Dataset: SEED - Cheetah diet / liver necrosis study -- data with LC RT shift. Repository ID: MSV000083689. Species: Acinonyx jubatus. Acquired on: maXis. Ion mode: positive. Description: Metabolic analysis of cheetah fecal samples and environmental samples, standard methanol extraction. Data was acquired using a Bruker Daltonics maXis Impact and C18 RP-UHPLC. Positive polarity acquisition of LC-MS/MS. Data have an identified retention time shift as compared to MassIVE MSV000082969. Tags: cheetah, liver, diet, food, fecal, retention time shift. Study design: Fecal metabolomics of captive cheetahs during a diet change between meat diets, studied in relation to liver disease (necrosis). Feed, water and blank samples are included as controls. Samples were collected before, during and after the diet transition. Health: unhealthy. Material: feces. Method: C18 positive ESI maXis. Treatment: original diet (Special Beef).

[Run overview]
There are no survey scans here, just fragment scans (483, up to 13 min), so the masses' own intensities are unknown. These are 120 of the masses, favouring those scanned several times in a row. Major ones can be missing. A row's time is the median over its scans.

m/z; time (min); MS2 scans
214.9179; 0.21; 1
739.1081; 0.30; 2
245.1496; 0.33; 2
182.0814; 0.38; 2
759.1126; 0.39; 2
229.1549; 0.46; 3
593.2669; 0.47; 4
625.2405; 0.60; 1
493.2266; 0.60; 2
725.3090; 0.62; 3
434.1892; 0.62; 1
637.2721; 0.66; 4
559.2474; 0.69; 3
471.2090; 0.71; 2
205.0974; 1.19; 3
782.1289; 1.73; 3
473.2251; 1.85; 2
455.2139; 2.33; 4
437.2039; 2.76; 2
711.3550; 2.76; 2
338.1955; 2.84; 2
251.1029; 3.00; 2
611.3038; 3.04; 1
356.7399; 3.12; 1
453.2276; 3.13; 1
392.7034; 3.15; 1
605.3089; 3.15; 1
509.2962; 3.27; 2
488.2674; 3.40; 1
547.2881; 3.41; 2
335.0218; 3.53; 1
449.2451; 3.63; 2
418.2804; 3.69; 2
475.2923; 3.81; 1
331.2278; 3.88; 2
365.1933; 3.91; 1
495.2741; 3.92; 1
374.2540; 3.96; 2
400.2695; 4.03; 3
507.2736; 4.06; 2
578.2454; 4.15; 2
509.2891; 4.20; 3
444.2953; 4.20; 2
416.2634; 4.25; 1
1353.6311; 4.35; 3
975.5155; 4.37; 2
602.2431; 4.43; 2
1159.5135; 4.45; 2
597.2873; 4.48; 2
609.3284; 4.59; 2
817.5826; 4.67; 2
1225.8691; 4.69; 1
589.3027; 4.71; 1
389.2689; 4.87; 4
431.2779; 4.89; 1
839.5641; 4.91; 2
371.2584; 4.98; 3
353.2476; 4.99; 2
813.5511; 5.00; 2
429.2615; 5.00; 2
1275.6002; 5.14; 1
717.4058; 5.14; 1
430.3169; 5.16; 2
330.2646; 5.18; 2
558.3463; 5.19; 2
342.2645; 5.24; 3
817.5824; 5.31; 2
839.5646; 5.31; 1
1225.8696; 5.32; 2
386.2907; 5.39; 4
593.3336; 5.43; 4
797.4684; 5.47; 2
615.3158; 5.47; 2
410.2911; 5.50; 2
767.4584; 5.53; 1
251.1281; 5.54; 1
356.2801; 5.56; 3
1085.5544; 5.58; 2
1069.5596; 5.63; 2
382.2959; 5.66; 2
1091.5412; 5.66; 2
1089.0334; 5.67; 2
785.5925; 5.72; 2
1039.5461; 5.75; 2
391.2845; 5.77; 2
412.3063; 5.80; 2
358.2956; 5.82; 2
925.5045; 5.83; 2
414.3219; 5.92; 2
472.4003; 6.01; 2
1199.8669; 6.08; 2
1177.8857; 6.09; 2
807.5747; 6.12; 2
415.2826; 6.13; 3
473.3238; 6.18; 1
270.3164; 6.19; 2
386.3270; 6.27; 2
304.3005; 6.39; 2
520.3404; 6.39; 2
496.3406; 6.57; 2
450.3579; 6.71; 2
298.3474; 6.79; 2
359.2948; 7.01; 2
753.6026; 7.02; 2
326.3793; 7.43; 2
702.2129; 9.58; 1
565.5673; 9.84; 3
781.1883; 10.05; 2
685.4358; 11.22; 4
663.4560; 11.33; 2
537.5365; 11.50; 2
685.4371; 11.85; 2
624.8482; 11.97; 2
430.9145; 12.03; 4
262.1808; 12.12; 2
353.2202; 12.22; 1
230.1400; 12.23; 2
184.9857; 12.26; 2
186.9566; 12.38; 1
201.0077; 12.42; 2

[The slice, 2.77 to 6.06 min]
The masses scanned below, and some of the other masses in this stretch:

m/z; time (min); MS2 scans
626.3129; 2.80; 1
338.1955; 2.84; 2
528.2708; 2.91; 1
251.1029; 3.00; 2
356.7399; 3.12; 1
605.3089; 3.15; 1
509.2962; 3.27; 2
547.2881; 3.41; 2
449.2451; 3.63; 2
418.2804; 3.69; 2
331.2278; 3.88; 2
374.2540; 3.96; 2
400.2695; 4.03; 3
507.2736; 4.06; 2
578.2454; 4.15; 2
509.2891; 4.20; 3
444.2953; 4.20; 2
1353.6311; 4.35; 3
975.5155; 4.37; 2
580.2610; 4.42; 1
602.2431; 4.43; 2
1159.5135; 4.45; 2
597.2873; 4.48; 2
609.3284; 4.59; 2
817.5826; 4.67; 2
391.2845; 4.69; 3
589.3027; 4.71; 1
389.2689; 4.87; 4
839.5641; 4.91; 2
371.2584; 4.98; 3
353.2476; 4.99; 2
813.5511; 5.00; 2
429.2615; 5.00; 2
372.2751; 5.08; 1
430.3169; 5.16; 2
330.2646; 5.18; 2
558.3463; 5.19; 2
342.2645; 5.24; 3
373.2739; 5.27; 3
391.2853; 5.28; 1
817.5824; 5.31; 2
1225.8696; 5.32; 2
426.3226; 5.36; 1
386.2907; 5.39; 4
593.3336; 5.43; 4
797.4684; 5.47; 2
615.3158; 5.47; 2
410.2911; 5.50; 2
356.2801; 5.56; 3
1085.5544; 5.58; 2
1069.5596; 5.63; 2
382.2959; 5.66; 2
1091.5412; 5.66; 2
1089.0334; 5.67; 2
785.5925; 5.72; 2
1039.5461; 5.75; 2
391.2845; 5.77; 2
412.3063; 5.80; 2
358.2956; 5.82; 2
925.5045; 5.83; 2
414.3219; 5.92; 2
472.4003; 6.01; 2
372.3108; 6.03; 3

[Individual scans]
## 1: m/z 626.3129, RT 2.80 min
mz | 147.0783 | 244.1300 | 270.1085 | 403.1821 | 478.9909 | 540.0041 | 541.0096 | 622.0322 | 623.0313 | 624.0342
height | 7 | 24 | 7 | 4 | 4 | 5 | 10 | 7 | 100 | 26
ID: Best ion formula, uncertain: C27H44N7O10+. Much of the strong signal is not assigned to this ion.

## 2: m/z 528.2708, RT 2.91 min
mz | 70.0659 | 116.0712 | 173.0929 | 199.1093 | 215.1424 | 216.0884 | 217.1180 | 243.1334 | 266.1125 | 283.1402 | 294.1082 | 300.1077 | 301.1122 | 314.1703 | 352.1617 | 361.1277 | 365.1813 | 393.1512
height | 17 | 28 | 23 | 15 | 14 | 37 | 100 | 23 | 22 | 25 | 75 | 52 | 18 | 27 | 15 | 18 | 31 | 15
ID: By mass alone: 116.0712 C5H10NO2+.

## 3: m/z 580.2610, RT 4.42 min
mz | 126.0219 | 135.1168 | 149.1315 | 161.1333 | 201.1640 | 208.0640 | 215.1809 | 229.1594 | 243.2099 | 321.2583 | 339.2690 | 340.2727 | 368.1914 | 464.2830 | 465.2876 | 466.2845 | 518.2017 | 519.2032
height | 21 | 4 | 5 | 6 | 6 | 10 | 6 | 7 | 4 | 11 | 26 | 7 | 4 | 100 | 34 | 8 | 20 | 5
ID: C26H45NO9S2, [M+H]+, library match (level 2). SMILES C(=O)(CCC(C)C1CCC2C3CCC4CC(OS(=O)(=O)O)CCC4(C)C3CC(O)C12C)NCCS(=O)(=O)O

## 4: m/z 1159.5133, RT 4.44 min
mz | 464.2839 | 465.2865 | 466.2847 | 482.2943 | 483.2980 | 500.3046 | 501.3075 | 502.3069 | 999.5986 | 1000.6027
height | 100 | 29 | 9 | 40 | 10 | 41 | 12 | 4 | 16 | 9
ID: Comes out with scan 3, and the two masses fit one molecule, C26H45NO9S2, as [M+H]+ there and [2M+H]+ here. Without that clue: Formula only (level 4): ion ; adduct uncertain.

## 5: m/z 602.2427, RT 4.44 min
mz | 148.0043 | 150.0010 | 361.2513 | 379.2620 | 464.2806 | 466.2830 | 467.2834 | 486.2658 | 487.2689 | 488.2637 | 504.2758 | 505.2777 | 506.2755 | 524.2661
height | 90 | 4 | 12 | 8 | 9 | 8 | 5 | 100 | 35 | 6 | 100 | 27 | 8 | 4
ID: Elutes with scan 3, and the two masses fit one molecule, C26H45NO9S2, as [M+H]+ there and [M+Na]+ here. Level 2: C26H45NO9S2 | [M+Na]+ | CC(CCC(=O)NCCS(=O)(=O)O)C1CCC2C3CCC4CC(OS(=O)(=O)O)CCC4(C)C3CC(O)C12C Ambiguous: CC(CCC(=O)NCCS(=O)(=O)O)C1CCC2C3C(O)CC4CC(OS(=O)(=O)O)CCC4(C)C3CCC12C fits too.

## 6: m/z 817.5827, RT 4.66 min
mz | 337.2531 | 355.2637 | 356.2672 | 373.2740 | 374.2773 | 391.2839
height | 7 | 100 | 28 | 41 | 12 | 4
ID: The ion is C48H81O10+. Likely class: Steroids and steroid derivatives.

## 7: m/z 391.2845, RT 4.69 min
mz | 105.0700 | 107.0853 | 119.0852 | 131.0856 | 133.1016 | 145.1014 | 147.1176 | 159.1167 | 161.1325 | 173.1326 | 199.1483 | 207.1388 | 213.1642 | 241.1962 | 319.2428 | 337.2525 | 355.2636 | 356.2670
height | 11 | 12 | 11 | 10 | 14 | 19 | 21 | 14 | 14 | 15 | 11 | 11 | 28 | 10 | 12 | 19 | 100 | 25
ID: The ion is C24H39O4+. Likely class: Steroids and steroid derivatives.

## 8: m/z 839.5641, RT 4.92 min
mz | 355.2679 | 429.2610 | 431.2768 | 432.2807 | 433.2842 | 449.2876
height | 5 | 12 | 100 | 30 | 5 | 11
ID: The ion is C48H80NaO10+. Likely class: Steroids and steroid derivatives.

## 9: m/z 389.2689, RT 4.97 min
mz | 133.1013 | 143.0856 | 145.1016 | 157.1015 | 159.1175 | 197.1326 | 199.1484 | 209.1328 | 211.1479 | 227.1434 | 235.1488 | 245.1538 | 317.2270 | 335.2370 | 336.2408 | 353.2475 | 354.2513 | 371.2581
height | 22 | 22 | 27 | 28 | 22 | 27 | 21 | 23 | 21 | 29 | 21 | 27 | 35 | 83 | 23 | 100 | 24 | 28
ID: The ion is C24H37O4+. Likely class: Steroids and steroid derivatives.

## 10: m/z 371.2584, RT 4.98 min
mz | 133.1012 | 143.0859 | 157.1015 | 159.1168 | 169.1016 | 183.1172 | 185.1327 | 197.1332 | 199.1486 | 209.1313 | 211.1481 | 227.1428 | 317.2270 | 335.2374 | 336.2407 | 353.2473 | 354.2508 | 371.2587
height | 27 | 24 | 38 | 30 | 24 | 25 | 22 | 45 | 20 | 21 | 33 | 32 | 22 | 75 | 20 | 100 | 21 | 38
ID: The ion is C24H35O3+. Likely class: Steroids and steroid derivatives.

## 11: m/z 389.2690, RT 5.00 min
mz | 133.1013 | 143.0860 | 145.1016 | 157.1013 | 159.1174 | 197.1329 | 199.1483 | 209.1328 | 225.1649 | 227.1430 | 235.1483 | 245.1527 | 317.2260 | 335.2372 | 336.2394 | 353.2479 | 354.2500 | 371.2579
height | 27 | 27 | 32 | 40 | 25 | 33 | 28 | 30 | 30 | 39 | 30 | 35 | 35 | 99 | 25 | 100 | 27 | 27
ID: The ion is C24H37O4+. Likely class: Steroids and steroid derivatives.

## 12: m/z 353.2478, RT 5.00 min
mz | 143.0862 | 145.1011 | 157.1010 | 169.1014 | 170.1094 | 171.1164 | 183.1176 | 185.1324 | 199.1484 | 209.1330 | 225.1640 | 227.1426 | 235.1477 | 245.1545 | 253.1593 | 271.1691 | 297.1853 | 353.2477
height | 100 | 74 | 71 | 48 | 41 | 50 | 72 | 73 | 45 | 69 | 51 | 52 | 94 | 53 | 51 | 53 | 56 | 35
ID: The ion is C24H33O2+. Likely class: Steroids and steroid derivatives. May be an in-source fragment.

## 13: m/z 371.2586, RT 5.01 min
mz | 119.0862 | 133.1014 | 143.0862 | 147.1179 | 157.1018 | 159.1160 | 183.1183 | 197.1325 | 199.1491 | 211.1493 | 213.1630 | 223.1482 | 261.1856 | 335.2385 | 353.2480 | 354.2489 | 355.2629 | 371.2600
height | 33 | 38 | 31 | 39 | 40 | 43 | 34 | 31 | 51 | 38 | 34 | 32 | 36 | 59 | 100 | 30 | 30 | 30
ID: The ion is C24H35O3+. Likely class: Steroids and steroid derivatives.

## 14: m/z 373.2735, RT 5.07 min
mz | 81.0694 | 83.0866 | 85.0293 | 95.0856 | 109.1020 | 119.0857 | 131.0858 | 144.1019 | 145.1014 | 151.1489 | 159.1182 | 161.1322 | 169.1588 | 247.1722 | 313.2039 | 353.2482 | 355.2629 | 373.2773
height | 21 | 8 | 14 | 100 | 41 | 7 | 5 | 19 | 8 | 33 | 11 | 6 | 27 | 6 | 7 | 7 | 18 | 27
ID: The ion is C24H37O3+.

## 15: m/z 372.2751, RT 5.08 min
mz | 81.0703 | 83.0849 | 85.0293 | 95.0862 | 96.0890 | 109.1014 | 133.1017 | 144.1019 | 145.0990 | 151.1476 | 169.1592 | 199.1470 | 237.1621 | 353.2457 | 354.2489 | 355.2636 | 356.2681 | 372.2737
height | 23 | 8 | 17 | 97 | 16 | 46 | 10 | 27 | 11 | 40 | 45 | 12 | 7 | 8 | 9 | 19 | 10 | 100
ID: Likely formula C20H37NO5 ([M+H]+, ion C20H38NO5+).

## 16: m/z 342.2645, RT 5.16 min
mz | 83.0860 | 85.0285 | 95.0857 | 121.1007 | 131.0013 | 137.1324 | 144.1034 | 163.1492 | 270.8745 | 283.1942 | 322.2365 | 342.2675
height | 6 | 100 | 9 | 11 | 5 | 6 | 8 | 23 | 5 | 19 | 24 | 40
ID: The ion is C19H36NO4+. Likely class: Fatty Acyls.

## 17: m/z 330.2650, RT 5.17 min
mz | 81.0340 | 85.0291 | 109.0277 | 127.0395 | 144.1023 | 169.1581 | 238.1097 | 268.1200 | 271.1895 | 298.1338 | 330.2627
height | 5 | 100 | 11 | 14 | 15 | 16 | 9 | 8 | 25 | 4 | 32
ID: acylcarnitine; CAR 11:0; C18H35NO4; [M+H]+.

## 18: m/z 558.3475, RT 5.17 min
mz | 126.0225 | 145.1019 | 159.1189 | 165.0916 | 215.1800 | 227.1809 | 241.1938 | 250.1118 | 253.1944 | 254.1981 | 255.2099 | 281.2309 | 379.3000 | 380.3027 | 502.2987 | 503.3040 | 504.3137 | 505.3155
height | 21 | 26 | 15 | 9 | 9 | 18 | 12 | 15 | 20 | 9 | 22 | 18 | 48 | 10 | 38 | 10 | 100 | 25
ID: Likely formula C29H51NO7S ([M+H]+, ion C29H52NO7S+). Likely class: Steroids and steroid derivatives.
Candidates for C29H51NO7S [M+H]+, with the chance of each: 0.44 CC(CCCC(C)C1CCC2C3C(O)CC4CC(O)CCC4(C)C3CC(O)C12C)C(=O)NCCS(=O)(=O)O | 0.56 other

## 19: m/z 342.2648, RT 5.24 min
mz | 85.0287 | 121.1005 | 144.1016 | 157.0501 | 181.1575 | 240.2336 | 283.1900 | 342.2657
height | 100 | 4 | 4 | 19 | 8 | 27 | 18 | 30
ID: Lipid: CAR 12:1 (C19H35NO4, [M+H]+).

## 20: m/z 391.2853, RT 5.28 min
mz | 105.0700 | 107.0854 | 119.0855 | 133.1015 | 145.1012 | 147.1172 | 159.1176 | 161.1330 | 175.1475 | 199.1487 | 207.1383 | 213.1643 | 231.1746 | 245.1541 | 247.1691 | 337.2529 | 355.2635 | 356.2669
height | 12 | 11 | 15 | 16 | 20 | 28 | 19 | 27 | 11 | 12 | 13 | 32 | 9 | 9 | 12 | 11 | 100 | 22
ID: cholic acid, C24H40O5, [M+H-H2O]+, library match (level 2). SMILES CC(CCC(=O)O)C1CCC2C3C(O)CC4CC(O)CCC4(C)C3CC(O)C12C The spectrum does not separate it from CC(CCC(=O)O)C1CCC2(O)C3C(O)CC4CC(O)CCC4(C)C3CCC12C. Compound class: Lipids and lipid-like molecules / Steroids and steroid derivatives.

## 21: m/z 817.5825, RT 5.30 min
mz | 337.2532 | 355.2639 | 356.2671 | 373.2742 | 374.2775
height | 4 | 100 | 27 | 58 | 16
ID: Elutes with scan 20, and the two masses fit one molecule, C24H40O5, as [M+H-H2O]+ there and [2M+H]+ here. So this ion is probably C48H81O10+.

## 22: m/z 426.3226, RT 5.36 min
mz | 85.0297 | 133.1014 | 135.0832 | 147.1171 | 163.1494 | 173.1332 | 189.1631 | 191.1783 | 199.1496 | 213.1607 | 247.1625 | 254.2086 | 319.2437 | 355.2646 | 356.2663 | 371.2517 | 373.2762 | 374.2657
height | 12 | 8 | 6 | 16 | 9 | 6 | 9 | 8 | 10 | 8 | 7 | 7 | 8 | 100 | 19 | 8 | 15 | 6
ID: [M+NH4]+ of C24H40O5; best candidate, uncertain: cholic acid, CC(CCC(=O)O)C1CCC2C3C(O)CC4CC(O)CCC4(C)C3CC(O)C12C. Likely class: Steroids and steroid derivatives.
Candidates for C24H40O5 [M+NH4]+, with the chance of each: 0.58 cholic acid, CC(CCC(=O)O)C1CCC2C3C(O)CC4CC(O)CCC4(C)C3CC(O)C12C | 0.04 1beta,3alpha,7alpha-Trihydroxy-5beta-cholan-24-oic Acid, CC(CCC(=O)O)C1CCC2C3C(O)CC4CC(O)CC(O)C4(C)C3CCC12C | 0.03 avicholic acid, CC(CCC(=O)O)C1C(O)CC2C3C(O)CC4CC(O)CCC4(C)C3CCC21C | 0.35 other

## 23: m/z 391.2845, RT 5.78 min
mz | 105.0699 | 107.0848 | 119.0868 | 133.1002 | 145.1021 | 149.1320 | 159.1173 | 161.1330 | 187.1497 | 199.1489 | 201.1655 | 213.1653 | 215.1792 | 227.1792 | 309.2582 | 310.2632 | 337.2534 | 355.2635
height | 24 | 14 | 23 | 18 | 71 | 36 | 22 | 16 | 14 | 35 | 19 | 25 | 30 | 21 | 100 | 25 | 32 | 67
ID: [M+H]+, C24H38O4, C1(=O)CC2C(CCC3CC(O)CCC32C)C2CCC(C(C)CCC(=O)O)C12C, 12-Ketolithocholic acid [level 2]. (Lipids and lipid-like molecules / Steroids and steroid derivatives)

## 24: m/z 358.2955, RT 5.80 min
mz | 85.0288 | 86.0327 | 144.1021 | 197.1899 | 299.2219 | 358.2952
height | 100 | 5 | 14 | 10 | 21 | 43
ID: [M+H]+ of CAR 13:0, C20H39NO4 (rule-based lipid annotation).

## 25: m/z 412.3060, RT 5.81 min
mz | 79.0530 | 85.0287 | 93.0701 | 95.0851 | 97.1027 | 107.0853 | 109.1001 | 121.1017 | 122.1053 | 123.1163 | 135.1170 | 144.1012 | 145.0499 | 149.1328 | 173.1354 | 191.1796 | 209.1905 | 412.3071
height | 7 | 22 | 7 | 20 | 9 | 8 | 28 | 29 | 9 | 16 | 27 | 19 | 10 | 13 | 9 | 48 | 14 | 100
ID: Lipid: CAR 16:2;O (C23H41NO5, [M+H]+).

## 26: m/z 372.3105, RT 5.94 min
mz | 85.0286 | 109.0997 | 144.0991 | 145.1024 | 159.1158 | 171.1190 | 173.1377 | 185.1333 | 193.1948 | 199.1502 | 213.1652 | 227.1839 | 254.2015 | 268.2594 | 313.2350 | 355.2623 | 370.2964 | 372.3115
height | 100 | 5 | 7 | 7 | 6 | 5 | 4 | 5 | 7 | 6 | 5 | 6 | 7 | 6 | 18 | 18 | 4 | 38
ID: The ion is C21H42NO4+. Likely class: Fatty Acyls.

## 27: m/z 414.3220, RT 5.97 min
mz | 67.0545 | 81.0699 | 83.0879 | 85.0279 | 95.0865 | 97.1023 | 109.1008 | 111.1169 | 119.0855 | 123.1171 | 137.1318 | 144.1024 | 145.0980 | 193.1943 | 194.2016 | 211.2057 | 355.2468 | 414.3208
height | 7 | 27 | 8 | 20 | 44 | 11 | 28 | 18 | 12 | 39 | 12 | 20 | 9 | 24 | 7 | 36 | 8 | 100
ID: Lipid: CAR 16:1;O (C23H43NO5, [M+H]+).

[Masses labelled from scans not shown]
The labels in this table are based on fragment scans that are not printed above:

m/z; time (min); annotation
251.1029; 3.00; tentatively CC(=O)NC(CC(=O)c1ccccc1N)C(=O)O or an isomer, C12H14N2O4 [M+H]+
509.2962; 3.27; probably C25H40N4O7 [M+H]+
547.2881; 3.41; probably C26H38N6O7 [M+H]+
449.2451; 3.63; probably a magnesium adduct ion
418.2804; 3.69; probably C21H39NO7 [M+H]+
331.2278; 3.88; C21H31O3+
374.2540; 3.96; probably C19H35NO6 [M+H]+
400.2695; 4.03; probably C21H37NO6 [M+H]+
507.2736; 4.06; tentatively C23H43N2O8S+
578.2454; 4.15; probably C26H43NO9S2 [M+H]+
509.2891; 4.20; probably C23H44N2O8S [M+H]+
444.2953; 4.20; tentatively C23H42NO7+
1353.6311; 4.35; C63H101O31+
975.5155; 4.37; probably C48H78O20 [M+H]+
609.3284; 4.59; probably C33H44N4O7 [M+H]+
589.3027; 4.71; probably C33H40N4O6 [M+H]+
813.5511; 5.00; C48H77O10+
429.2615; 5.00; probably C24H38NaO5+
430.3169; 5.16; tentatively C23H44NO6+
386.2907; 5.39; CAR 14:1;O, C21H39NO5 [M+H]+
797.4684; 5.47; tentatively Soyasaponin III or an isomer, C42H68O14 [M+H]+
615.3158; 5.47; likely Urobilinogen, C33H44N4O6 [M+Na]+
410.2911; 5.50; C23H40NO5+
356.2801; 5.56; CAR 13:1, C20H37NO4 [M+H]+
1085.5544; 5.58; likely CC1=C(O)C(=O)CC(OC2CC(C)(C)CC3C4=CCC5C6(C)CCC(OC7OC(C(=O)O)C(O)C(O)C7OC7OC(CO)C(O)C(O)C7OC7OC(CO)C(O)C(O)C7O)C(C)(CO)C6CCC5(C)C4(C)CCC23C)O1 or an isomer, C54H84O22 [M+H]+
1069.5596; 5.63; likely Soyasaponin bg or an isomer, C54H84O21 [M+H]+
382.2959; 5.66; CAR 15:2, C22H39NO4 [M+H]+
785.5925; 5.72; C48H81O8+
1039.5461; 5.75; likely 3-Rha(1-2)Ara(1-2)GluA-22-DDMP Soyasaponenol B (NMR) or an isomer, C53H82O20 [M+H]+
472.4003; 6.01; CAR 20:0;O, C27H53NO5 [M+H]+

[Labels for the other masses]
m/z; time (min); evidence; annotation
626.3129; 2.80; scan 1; tentatively C27H44N7O10+ (the spectrum may be mixed)
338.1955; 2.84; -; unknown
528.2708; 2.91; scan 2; unknown
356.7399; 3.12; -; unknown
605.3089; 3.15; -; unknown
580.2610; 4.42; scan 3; putatively CC(CCC(=O)NCCS(=O)(=O)O)C1CCC2C3CCC4CC(OS(=O)(=O)O)CCC4(C)C3CC(O)C12C, C26H45NO9S2 [M+H]+
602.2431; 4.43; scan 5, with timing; probably [M+Na]+ of the molecule that gives 580.2610 (C26H45NO9S2)
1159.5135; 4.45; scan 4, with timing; probably [2M+H]+ of the molecule that gives 580.2610 (C26H45NO9S2)
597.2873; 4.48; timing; probably [M+NH4]+ of the molecule that gives 580.2610 (C26H45NO9S2)
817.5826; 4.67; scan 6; C48H81O10+
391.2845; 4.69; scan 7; C24H39O4+
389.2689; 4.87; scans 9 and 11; C24H37O4+
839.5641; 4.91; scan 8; C48H80NaO10+
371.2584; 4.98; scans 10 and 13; C24H35O3+
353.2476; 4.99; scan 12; C24H33O2+
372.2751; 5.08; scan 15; probably C20H37NO5 [M+H]+
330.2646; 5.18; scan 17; CAR 11:0, C18H35NO4 [M+H]+
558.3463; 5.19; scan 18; probably C29H51NO7S [M+H]+
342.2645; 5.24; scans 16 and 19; CAR 12:1, C19H35NO4 [M+H]+
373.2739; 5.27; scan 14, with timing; probably [M+H-2H2O]+ of the molecule that gives 391.2853 (putatively cholic acid or an isomer)
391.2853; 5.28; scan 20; putatively cholic acid or an isomer, C24H40O5 [M+H-H2O]+
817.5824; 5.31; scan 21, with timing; probably [2M+H]+ of the molecule that gives 391.2853 (putatively cholic acid or an isomer)
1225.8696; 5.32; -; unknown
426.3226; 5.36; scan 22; tentatively cholic acid, C24H40O5 [M+NH4]+
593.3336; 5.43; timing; probably [M+H]+ of the molecule that gives 615.3158 (likely Urobilinogen)
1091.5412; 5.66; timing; probably [M+Na]+ of the molecule that gives 1069.5596 (likely Soyasaponin bg or an isomer)
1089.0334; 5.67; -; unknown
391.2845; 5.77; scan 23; putatively 12-Ketolithocholic acid, C24H38O4 [M+H]+
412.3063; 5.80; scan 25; CAR 16:2;O, C23H41NO5 [M+H]+
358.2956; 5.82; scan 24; CAR 13:0, C20H39NO4 [M+H]+
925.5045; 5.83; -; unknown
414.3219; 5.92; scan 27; CAR 16:1;O, C23H43NO5 [M+H]+
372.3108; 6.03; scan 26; C21H42NO4+

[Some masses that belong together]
- At 4.42 min, 4 masses probably come from one molecule, putatively CC(CCC(=O)NCCS(=O)(=O)O)C1CCC2C3CCC4CC(OS(=O)(=O)O)CCC4(C)C3CC(O)C12C (C26H45NO9S2): 580.2610 [M+H]+, 602.2431 [M+Na]+, 597.2873 [M+NH4]+ and 1159.5135 [2M+H]+.
- At 5.28 min, 3 masses probably come from one molecule, putatively cholic acid or an isomer (C24H40O5): 391.2853 [M+H-H2O]+, 373.2739 [M+H-2H2O]+ and 817.5824 [2M+H]+.
- At 5.47 min, 2 masses probably come from one molecule, likely Urobilinogen (C33H44N4O6): 615.3158 [M+Na]+ and 593.3336 [M+H]+.
- At 5.63 min, 2 masses probably come from one molecule, likely Soyasaponin bg or an isomer (C54H84O21): 1069.5596 [M+H]+ and 1091.5412 [M+Na]+.